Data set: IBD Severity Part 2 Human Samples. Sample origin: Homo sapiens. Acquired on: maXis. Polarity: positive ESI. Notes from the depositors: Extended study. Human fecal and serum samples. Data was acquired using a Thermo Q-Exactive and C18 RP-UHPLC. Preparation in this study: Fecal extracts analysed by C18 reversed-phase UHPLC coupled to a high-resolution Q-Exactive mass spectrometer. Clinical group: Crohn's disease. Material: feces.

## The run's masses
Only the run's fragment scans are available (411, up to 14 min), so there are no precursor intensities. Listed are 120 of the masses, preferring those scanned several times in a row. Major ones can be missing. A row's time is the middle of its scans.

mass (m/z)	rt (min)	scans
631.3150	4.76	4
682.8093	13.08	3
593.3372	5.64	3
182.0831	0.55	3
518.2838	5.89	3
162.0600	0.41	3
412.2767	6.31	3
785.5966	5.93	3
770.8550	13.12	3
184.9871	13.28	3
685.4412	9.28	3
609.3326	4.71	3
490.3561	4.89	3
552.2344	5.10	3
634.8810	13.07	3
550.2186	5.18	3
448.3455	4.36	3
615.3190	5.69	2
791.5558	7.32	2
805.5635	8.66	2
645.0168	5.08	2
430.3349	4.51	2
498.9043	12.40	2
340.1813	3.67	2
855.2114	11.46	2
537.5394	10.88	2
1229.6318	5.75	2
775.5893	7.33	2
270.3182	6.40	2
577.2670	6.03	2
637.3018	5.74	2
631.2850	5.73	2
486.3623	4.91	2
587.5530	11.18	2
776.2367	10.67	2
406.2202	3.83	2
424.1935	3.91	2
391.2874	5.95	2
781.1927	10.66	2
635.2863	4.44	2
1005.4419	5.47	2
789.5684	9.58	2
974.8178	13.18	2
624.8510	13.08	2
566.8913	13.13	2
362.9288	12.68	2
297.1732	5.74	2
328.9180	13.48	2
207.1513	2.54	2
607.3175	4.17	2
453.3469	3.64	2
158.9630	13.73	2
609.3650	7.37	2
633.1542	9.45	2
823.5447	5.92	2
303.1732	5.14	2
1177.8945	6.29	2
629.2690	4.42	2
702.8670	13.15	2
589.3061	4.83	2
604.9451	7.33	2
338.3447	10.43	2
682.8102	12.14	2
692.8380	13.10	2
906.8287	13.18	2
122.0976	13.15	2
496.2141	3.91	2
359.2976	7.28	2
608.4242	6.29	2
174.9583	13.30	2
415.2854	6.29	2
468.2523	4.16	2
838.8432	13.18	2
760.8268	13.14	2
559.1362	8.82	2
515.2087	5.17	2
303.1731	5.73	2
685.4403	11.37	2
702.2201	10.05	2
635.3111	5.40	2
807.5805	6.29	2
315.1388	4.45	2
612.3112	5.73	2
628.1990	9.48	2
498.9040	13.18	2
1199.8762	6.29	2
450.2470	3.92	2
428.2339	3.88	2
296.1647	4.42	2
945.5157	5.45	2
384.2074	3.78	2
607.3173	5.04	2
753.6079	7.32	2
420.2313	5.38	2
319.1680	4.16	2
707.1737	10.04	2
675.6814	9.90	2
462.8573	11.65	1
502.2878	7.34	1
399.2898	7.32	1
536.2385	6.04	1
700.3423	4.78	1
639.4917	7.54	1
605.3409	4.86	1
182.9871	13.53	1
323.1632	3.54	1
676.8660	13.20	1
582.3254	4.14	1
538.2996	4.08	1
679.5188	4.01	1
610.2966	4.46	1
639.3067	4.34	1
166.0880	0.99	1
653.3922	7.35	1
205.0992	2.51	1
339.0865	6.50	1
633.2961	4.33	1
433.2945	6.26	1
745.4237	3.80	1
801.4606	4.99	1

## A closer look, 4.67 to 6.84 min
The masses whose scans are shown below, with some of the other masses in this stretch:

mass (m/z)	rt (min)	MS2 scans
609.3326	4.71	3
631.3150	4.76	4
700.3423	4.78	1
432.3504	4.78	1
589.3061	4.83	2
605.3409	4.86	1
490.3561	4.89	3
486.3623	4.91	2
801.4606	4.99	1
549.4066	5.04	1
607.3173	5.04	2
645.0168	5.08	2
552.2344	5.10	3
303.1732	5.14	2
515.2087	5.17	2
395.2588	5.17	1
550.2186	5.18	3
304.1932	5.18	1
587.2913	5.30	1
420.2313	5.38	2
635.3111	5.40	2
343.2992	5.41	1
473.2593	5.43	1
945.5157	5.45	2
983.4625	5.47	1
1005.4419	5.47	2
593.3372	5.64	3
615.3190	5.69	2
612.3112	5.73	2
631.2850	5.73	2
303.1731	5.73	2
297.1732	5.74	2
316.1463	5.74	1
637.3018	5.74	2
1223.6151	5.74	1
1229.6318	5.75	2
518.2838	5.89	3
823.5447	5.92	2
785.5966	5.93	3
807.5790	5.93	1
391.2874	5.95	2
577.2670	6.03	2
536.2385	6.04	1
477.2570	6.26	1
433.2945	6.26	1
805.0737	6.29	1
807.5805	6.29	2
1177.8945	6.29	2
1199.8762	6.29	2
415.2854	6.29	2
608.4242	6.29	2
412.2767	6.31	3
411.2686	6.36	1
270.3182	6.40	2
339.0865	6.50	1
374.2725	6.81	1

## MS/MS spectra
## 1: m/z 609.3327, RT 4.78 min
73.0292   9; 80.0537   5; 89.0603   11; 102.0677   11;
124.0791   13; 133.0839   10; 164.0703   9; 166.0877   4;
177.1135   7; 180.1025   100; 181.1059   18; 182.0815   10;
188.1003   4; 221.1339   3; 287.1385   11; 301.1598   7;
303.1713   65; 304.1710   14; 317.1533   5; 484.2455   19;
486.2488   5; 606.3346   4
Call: C33H45N4O7+; most likely C33H44N4O7 as [M+H]+. No structure assigned. Likely class: Tetrapyrroles and derivatives.
Assigned peaks:
- 484.2455: C26H34N3O6+
- 304.1710: C21H22NO+
- 303.1713: C17H23N2O3+
- 301.1598: C22H21O+
- 287.1385: C16H19N2O3+
- 182.0815: C9H12NO3+
- 180.1025: C10H14NO2+
- 164.0703: C9H10NO2+
- 73.0292: C3H5O2+

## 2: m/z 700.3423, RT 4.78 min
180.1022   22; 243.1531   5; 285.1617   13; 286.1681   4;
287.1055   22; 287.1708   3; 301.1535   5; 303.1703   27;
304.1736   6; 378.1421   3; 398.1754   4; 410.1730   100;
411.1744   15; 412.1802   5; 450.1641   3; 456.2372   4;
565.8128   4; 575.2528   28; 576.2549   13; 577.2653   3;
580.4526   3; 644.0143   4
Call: C35H50N5O8S+; most likely C35H49N5O8S as [M+H]+. No structure assigned. Likely class: Tetrapyrroles and derivatives.
Assigned peaks:
- 303.1703: C17H23N2O3+
- 243.1531: C12H23N2OS+
- 180.1022: C10H14NO2+
Ranked candidates for C35H49N5O8S [M+H]+:
- CCC1=C(C)C(Cc2[nH]c(Cc3[nH]c(CC4NC(=O)C(C)=C4CC)c(C)c3CCC(=O)O)c(CCC(=O)NCCS(=O)(=O)O)c2C)NC1=O (in silico) 0.06
- CCC1=C(C)C(Cc2[nH]c(Cc3[nH]c(CC4NC(=O)C(C)=C4CC)c(C)c3CCC(=O)NCCS(=O)(=O)O)c(CCC(=O)O)c2C)NC1=O (in silico) 0.05
- something else 0.89

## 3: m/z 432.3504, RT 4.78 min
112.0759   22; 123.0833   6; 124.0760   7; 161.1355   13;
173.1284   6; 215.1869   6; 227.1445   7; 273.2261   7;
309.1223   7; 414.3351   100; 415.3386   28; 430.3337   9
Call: Tentatively CC1CNC2C(C)C3C(CC4C5CCC6CC(O)CCC6(C)C5CCC43C)OC2(O)C1 or a related isomer (C27H45NO3, [M+H]+). Likely class: Steroids and steroid derivatives.
Assigned peaks:
- 414.3351: C27H44NO2+ loss of H2O
- 227.1445: C16H19O+
- 124.0760: C7H10NO+
- 112.0759: C6H10NO+
Ranked candidates for C27H45NO3 [M+H]+:
- CC1CNC2C(C)C3C(CC4C5CCC6CC(O)CCC6(C)C5CCC43C)OC2(O)C1 0.35
- CC1CNC2(CC1O)OC1CC3C4CCC5CC(O)CCC5(C)C4CCC3(C)C1C2C 0.06
- Peimine, CC1CCC2N(C1)CC1C3CC4C(CC(O)C5CC(O)CCC54C)C3CCC1C2(C)O 0.03
- something else 0.56

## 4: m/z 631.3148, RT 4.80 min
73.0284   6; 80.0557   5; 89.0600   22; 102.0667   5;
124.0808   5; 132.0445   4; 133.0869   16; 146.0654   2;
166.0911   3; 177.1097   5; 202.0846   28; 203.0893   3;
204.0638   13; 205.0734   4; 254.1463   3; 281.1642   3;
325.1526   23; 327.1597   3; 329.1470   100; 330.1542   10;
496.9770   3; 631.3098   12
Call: Comes out with scan 1, and together they fit one molecule, C33H44N4O7, as [M+H]+ there and [M+Na]+ here. The ion is then C33H44N4NaO7+.
Assigned peaks:
- 631.3098: precursor
- 102.0667: C3H8N3O+
- 73.0284: C3H5O2+

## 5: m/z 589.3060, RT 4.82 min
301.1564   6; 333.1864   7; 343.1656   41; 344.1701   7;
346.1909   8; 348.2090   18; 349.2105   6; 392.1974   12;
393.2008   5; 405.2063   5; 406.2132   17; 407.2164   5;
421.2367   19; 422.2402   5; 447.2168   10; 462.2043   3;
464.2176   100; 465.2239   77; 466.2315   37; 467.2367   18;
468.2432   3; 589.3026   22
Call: C33H41N4O6+; most likely C33H40N4O6 as [M+H]+. No structure assigned. Likely class: Tetrapyrroles and derivatives.
Assigned peaks:
- 589.3026: precursor
- 466.2315: C26H32N3O5+
- 464.2176: C26H30N3O5+
- 447.2168: C28H31O5+
- 406.2132: C24H28N3O3+
- 392.1974: C23H26N3O3+
- 348.2090: C22H26N3O+
- 346.1909: C22H24N3O+
- 343.1656: C19H23N2O4+
- 333.1864: C23H25O2+
- 301.1564: C17H21N2O3+
Ranked candidates for C33H40N4O6 [M+H]+:
- CC=C1C(=CC2=NC(=Cc3[nH]c(CC4NC(=O)C(CC)=C4C)c(C)c3CCC(=O)O)C(CCC(=O)O)=C2C)NC(=O)C1C (in silico) 0.13
- something else 0.87

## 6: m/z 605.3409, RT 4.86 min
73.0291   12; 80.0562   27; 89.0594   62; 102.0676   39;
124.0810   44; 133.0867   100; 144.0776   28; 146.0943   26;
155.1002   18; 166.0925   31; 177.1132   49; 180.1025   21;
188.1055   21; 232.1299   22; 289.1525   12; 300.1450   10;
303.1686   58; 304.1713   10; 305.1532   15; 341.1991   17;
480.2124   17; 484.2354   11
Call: Low-mass fragments fit 89.0594 C4H9O2+, 73.0291 C3H5O2+. No confident formula. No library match.

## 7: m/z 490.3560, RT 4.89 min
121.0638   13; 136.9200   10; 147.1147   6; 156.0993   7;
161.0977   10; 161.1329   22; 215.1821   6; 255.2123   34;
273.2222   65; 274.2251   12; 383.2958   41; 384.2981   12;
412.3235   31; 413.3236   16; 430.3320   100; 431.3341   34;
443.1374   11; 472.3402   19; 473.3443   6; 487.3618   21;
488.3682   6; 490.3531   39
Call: C29H48NO5+; most likely C29H47NO5 as [M+H]+. No structure assigned. Likely class: Steroids and steroid derivatives.
Assigned peaks:
- 490.3531: precursor
- 472.3402: C29H46NO4+ loss of H2O
- 430.3320: C27H44NO3+ loss of C2H4O2
- 412.3235: C27H42NO2+ loss of C2H6O3
- 383.2958: C26H39O2+
- 273.2222: C19H29O+
- 255.2123: C19H27+
- 161.1329: C12H17+
- 161.0977: C11H13O+
Ranked candidates for C29H47NO5 [M+H]+:
- CC(=O)OC1CC(CO)CNC12OC1CC3C4CCC5CC(O)CCC5(C)C4CCC3(C)C1C2C (in silico) 0.15
- CC(=O)OC1CCC2(C)C(CCC3C2CCC2(C)C3CC3OC4(NCC(CO)CC4O)C(C)C32)C1 (in silico) 0.03
- something else 0.82

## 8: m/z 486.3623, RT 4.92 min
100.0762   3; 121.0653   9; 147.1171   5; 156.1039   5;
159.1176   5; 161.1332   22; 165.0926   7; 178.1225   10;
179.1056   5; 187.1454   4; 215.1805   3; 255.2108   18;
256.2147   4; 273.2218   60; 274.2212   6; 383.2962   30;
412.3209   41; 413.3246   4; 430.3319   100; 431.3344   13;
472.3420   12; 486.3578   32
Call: Ion formula probably C30H48NO4+. Likely class: Steroids and steroid derivatives.
Assigned peaks:
- 486.3578: precursor
- 472.3420: C29H46NO4+ loss of CH2
- 430.3319: C27H44NO3+ loss of C3H4O
- 412.3209: C27H42NO2+ loss of C3H6O2
- 383.2962: C26H39O2+
- 273.2218: C19H29O+
- 255.2108: C19H27+
- 178.1225: C11H16NO+
- 165.0926: C10H13O2+
- 161.1332: C12H17+
- 159.1176: C12H15+
- 147.1171: C11H15+
- 121.0653: C8H9O+
Ranked candidates for C30H47NO4 [M+H]+:
- CC(=O)OC1CCC2(C)C(CCC3C2CCC2(C)C3CC3OC4(CCC(C)CN4C=O)C(C)C32)C1 0.11
- CCC(=O)OC1CCC2(C)C(CCC3C2CCC2(C)C3CC3OC4(NCC(C)CC4=O)C(C)C32)C1 (in silico) 0.04
- something else 0.85

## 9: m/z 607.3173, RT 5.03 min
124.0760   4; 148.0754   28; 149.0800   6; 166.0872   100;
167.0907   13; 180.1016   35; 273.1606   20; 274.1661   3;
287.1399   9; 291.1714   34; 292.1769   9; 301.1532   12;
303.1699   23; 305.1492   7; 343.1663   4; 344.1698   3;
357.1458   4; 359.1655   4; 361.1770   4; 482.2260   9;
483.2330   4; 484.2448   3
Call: C33H43N4O7+; most likely C33H42N4O7 as [M+H]+. No structure assigned. Likely class: Tetrapyrroles and derivatives.
Assigned peaks:
- 483.2330: C30H31N2O4+
- 357.1458: C19H21N2O5+
- 291.1714: C16H23N2O3+
- 287.1399: C16H19N2O3+
- 273.1606: C16H21N2O2+
- 180.1016: C10H14NO2+
- 166.0872: C9H12NO2+
- 148.0754: C9H10NO+
- 124.0760: C7H10NO+

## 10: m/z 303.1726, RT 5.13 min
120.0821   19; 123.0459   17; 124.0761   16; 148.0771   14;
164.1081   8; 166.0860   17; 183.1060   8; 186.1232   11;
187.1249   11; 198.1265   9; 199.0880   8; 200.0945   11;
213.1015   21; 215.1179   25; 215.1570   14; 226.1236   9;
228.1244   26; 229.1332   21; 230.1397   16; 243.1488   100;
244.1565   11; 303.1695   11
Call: Tentatively CCC1=C(C)C(=O)NC1=Cc1[nH]c(C)c(CCC(=O)O)c1C or a related isomer (C17H22N2O3, [M+H]+). Likely class: Tetrapyrroles and derivatives.
Assigned peaks:
- 303.1695: precursor
- 243.1488: C15H19N2O+ loss of C2H4O2
- 229.1332: C14H17N2O+ loss of C3H6O2
- 226.1236: C15H16NO+ loss of C2H7NO2
- 215.1179: C13H15N2O+ loss of C4H8O2
- 213.1015: C13H13N2O+ loss of C4H10O2
- 199.0880: C12H11N2O+
- 187.1249: C12H15N2+
- 166.0860: C9H12NO2+
- 164.1081: C10H14NO+
- 148.0771: C9H10NO+
- 124.0761: C7H10NO+
- 120.0821: C8H10N+
Ranked candidates for C17H22N2O3 [M+H]+:
- CCC1=C(C)C(=O)NC1=Cc1[nH]c(C)c(CCC(=O)O)c1C 0.20
- CCC1=C(CC)C(=Cc2[nH]cc(CCC(=O)O)c2C)NC1=O 0.04
- CCC1=C(C)C(=O)NC1=Cc1cc(C)c(CCCC(=O)O)[nH]1 0.03
- something else 0.73

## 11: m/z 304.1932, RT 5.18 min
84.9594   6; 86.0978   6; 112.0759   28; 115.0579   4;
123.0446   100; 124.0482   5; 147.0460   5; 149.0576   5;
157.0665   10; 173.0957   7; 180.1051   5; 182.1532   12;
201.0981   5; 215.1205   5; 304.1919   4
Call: The ion is C18H26NO3+.
Assigned peaks:
- 304.1919: precursor
- 182.1532: C11H20NO+
- 173.0957: C12H13O+
- 157.0665: C11H9O+
- 123.0446: C7H7O2+
- 112.0759: C6H10NO+
- 86.0978: C5H12N+

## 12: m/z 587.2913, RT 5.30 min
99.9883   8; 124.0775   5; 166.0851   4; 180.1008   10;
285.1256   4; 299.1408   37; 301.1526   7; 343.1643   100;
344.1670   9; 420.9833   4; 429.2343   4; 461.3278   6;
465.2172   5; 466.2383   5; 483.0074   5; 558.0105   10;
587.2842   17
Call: Ion formula probably C33H39N4O6+.
Assigned peaks:
- 587.2842: precursor
- 429.2343: C31H29N2+
- 301.1526: C12H21N4O5+
- 299.1408: C17H19N2O3+
- 285.1256: C16H17N2O3+
Ranked candidates for C33H38N4O6 [M+H]+:
- Phycourobilin, C=CC1=C(C)C(CC2=NC(=Cc3[nH]c(CC4NC(=O)C(C)=C4C=C)c(C)c3CCC(=O)O)C(CCC(=O)O)=C2C)NC1=O 0.14
- C=Cc1c(CC2=NC(=O)C(CCC(=O)O)=C2C)[nH]c(Cc2[nH]c(CC3=NC(=O)C(CCC(=O)O)=C3C)c(C)c2CC)c1C 0.03
- something else 0.83

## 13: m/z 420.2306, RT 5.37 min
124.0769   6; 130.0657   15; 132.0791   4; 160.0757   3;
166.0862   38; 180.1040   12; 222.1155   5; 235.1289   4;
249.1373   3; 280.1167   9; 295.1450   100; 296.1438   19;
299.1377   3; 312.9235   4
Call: Ion formula probably C25H30N3O3+.
Assigned peaks:
- 296.1438: C22H18N+
- 295.1450: C18H19N2O2+
- 180.1040: C10H14NO2+
- 166.0862: C9H12NO2+
- 130.0657: C9H8N+
- 124.0769: C7H10NO+

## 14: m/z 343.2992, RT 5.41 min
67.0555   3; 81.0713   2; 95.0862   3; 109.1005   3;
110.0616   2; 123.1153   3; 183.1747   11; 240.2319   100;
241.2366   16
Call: The ion is C19H39N2O3+. Likely class: Carboxylic acids and derivatives.
Assigned peaks:
- 240.2319: C15H30NO+
- 183.1747: C12H23O+

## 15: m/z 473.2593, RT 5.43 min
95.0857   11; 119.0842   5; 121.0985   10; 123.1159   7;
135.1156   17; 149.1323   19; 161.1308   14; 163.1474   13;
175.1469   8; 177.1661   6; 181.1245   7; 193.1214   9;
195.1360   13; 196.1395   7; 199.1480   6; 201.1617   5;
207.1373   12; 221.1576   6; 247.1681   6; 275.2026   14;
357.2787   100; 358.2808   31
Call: Ion formula probably C24H41O7S+. A better scan would help confirm this.

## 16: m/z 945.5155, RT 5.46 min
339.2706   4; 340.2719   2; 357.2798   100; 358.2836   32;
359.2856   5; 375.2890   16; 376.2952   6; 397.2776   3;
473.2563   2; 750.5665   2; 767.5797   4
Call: The ion is C48H81O14S2+. Likely class: Steroids and steroid derivatives.
Assigned peaks:
- 375.2890: C24H39O3+
- 357.2798: C24H37O2+
Ranked candidates for C24H40O7S [2M+H]+:
- Ursodeoxycholic acid 3-sulfate, CC(CCC(=O)O)C1CCC2C3C(O)CC4CC(OS(=O)(=O)O)CCC4(C)C3CCC12C 0.13
- CC(CCC(=O)O)C1CCC2C3CCC4CC(OS(=O)(=O)O)CCC4(C)C3CC(O)C12C 0.12
- deoxycholic acid 12-sulfate, CC(CCC(=O)O)C1CCC2C3CCC4CC(O)CCC4(C)C3CC(OS(=O)(=O)O)C12C 0.06
- Chenodeoxycholic acid sulfate, CC(CCC(=O)O)C1CCC2C3C(OS(=O)(=O)O)CC4CC(O)CCC4(C)C3CCC12C 0.04
- something else 0.65

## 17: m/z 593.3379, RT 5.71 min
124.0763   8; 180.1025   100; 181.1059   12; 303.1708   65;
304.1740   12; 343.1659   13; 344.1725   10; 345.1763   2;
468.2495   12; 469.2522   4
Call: Tentatively Urobilinogen, CCC1=C(C)C(Cc2[nH]c(Cc3[nH]c(CC4NC(=O)C(C)=C4CC)c(C)c3CCC(=O)O)c(CCC(=O)O)c2C)NC1=O (C33H44N4O6, [M+H]+). Likely class: Tetrapyrroles and derivatives.
Assigned peaks:
- 468.2495: C26H34N3O5+
- 343.1659: C19H23N2O4+
- 303.1708: C17H23N2O3+
- 180.1025: C10H14NO2+
- 124.0763: C7H10NO+
Ranked candidates for C33H44N4O6 [M+H]+:
- Urobilinogen, CCC1=C(C)C(Cc2[nH]c(Cc3[nH]c(CC4NC(=O)C(C)=C4CC)c(C)c3CCC(=O)O)c(CCC(=O)O)c2C)NC1=O 0.69
- CCC1=C(C)C(Cc2[nH]c(Cc3[nH]c(CC4NC(=O)C(CC)=C4C)c(C)c3CCC(=O)O)c(CCC(=O)O)c2C)NC1=O 0.06
- something else 0.25

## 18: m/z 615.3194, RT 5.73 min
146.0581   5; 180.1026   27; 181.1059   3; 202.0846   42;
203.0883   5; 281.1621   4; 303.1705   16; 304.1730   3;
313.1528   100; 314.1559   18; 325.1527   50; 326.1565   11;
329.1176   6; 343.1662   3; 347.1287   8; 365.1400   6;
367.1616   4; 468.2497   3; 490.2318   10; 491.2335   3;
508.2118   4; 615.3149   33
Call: Comes out with scan 17, and the two masses fit one molecule, C33H44N4O6, as [M+H]+ there and [M+Na]+ here. Tentatively Urobilinogen, CCC1=C(C)C(Cc2[nH]c(Cc3[nH]c(CC4NC(=O)C(C)=C4CC)c(C)c3CCC(=O)O)c(CCC(=O)O)c2C)NC1=O (C33H44N4O6, [M+Na]+). Likely class: Tetrapyrroles and derivatives.
Assigned peaks:
- 615.3149: precursor
- 180.1026: C10H14NO2+
- 146.0581: C7H9NNaO+
Ranked candidates for C33H44N4O6 [M+Na]+:
- Urobilinogen, CCC1=C(C)C(Cc2[nH]c(Cc3[nH]c(CC4NC(=O)C(C)=C4CC)c(C)c3CCC(=O)O)c(CCC(=O)O)c2C)NC1=O 0.54
- CCC1=C(C)C(Cc2[nH]c(Cc3[nH]c(CC4NC(=O)C(CC)=C4C)c(C)c3CCC(=O)O)c(CCC(=O)O)c2C)NC1=O 0.16
- something else 0.30

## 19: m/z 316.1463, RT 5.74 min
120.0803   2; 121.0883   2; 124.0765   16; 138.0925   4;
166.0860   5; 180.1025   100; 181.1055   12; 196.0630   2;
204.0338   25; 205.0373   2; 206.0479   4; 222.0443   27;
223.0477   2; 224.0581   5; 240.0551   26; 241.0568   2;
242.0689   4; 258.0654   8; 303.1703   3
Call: Reads as calcium adduct ion (CaC13H26NO5+).

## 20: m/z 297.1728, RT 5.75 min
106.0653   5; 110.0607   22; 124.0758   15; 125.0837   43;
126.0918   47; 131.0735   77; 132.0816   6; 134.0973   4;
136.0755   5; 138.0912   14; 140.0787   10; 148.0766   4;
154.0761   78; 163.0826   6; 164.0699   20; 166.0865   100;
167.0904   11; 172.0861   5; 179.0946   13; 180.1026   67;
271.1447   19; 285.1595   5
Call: Low-mass fragments fit 132.0816 C9H10N+, 106.0653 C7H8N+. No confident formula. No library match.

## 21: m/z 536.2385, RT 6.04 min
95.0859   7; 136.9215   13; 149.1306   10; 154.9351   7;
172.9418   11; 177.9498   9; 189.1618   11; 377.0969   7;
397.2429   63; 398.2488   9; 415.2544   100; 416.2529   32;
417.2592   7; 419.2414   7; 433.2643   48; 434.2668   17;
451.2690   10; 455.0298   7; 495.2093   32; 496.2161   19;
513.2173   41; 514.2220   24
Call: Tentative formulas, best first: C28H39KN3O3S+, score 0.65. Top candidate: [M+K]+ of C28H39N3O3S. If C28H39KN3O3S+: fragments: 495.2093 C26H36KN2O3S+, 433.2643 C26H38KN2O+, 415.2544 C26H36KN2+, 377.0969 C21H22KO2S+, 189.1618 C9H21N2O2+, 172.9418 C2H2KN2O3S+, 95.0859 C7H11+. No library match.

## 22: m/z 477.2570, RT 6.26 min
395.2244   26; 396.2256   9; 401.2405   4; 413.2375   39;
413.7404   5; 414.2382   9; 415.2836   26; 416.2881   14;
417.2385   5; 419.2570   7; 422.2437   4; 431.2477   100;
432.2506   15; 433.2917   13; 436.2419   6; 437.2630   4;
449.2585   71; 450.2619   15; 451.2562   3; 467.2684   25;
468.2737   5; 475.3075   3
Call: Neutral losses: CO to 449.2585, CH2O2 to 431.2477, CH2O2 + H2O to 413.2375. No confident formula. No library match.

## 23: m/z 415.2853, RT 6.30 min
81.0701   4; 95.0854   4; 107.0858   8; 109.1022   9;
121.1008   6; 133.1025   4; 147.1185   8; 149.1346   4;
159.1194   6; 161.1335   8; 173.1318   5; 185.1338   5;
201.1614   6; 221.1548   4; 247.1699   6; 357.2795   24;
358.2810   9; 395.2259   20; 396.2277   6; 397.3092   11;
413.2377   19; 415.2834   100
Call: Likely ChenoDeoxyCholic acid, CC(CCC(=O)O)C1CCC2C3C(O)CC4CC(O)CCC4(C)C3CCC12C or a close isomer (C24H40O4, [M+Na]+). Likely class: Steroids and steroid derivatives.
Assigned peaks:
- 415.2834: precursor
- 247.1699: C16H23O2+
- 221.1548: C14H21O2+
- 185.1338: C14H17+
- 161.1335: C12H17+
- 147.1185: C11H15+
- 133.1025: C10H13+
- 121.1008: C9H13+
- 109.1022: C8H13+
- 107.0858: C8H11+
- 95.0854: C7H11+
- 81.0701: C6H9+

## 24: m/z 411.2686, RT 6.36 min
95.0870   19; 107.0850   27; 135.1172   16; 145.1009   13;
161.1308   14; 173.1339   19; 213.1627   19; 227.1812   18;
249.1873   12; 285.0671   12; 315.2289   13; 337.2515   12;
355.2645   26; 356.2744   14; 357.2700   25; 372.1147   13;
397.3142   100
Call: Low-mass fragments fit 173.1339 C13H17+, 135.1172 C10H15+, 95.0870 C7H11+. No confident formula. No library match.

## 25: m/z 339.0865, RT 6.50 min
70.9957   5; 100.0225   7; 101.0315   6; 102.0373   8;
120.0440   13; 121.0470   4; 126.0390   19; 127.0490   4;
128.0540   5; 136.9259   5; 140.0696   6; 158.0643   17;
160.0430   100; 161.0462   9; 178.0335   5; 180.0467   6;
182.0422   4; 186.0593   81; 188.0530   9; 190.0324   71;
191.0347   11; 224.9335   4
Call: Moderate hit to Pyochelin Methyl Ester, COC(=O)C1CSC(C2CSC(c3ccccc3O)=N2)N1C; C15H18N2O3S2 as [M+H]+. The formula is firmer than the structure. Compound class: Carboxylic acids and derivatives.
Assigned peaks:
- 190.0324: C10H8NOS+
- 186.0593: C8H12NO2S+
- 160.0430: C6H10NO2S+
- 158.0643: C7H12NOS+
- 126.0390: C6H8NS+
- 120.0440: C7H6NO+
- 100.0225: C4H6NS+
- 70.9957: C3H3S+

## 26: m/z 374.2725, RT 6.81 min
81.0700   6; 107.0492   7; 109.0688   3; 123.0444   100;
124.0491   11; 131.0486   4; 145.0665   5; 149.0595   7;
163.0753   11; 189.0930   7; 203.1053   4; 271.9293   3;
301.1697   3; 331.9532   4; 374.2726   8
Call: The ion is C23H36NO3+. Likely class: Phenols.
Assigned peaks:
- 374.2726: precursor
- 189.0930: C12H13O2+
- 163.0753: C10H11O2+
- 149.0595: C9H9O2+
- 145.0665: C10H9O+
- 131.0486: C9H7O+
- 123.0444: C7H7O2+
- 107.0492: C7H7O+
- 81.0700: C6H9+

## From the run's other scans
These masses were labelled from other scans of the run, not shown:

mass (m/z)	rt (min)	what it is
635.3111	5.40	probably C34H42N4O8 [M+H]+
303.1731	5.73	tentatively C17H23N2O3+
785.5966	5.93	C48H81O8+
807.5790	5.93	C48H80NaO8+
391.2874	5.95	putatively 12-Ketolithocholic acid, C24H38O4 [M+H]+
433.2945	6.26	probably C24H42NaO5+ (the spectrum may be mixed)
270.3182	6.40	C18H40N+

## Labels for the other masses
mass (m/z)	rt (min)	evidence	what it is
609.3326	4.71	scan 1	probably C33H44N4O7 [M+H]+
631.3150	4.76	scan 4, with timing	probably [M+Na]+ of the molecule that gives 609.3326 (C33H44N4O7)
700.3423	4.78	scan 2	probably C35H49N5O8S [M+H]+
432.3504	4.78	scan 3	tentatively CC1CNC2C(C)C3C(CC4C5CCC6CC(O)CCC6(C)C5CCC43C)OC2(O)C1 or an isomer, C27H45NO3 [M+H]+
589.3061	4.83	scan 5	probably C33H40N4O6 [M+H]+
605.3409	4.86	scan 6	unassigned
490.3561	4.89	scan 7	probably C29H47NO5 [M+H]+
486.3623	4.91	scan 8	tentatively C30H48NO4+
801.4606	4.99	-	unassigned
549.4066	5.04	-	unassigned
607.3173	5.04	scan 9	probably C33H42N4O7 [M+H]+
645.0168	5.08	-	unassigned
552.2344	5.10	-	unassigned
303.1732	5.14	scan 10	tentatively CCC1=C(C)C(=O)NC1=Cc1[nH]c(C)c(CCC(=O)O)c1C or an isomer, C17H22N2O3 [M+H]+
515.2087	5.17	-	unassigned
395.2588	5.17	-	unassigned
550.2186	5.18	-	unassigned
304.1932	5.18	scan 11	C18H26NO3+
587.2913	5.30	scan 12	tentatively C33H39N4O6+
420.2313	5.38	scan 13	tentatively C25H30N3O3+
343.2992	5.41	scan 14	C19H39N2O3+
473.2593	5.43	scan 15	tentatively C24H41O7S+
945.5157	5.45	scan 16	C48H81O14S2+
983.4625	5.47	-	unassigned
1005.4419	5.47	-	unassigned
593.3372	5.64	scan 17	tentatively Urobilinogen, C33H44N4O6 [M+H]+
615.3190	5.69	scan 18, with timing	probably [M+Na]+ of the molecule that gives 593.3372 (tentatively Urobilinogen)
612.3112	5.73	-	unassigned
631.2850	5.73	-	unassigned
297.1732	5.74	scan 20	unassigned
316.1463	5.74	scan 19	probably a calcium adduct ion
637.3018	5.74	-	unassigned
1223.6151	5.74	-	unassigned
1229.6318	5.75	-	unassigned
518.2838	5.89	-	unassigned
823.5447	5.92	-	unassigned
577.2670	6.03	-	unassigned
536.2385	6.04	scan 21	unassigned
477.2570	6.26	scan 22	unassigned
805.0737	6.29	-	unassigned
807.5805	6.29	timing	probably [2M+Na]+ of the molecule that gives 415.2854 (likely ChenoDeoxyCholic acid or an isomer)
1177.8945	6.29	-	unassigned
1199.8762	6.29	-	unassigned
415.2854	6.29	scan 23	likely ChenoDeoxyCholic acid or an isomer, C24H40O4 [M+Na]+
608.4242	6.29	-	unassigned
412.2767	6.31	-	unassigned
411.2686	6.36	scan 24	unassigned
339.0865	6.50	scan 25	tentatively Pyochelin Methyl Ester or an isomer, C15H18N2O3S2 [M+H]+
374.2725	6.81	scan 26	C23H36NO3+

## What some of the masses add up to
- At 4.71 min, 2 masses probably come from one molecule, C33H44N4O7: 609.3326 [M+H]+ and 631.3150 [M+Na]+.
- At 5.64 min, 2 masses probably come from one molecule, tentatively Urobilinogen (C33H44N4O6): 593.3372 [M+H]+ and 615.3190 [M+Na]+.
- At 6.29 min, 2 masses probably come from one molecule, likely ChenoDeoxyCholic acid or an isomer (C24H40O4): 415.2854 [M+Na]+ and 807.5805 [2M+Na]+.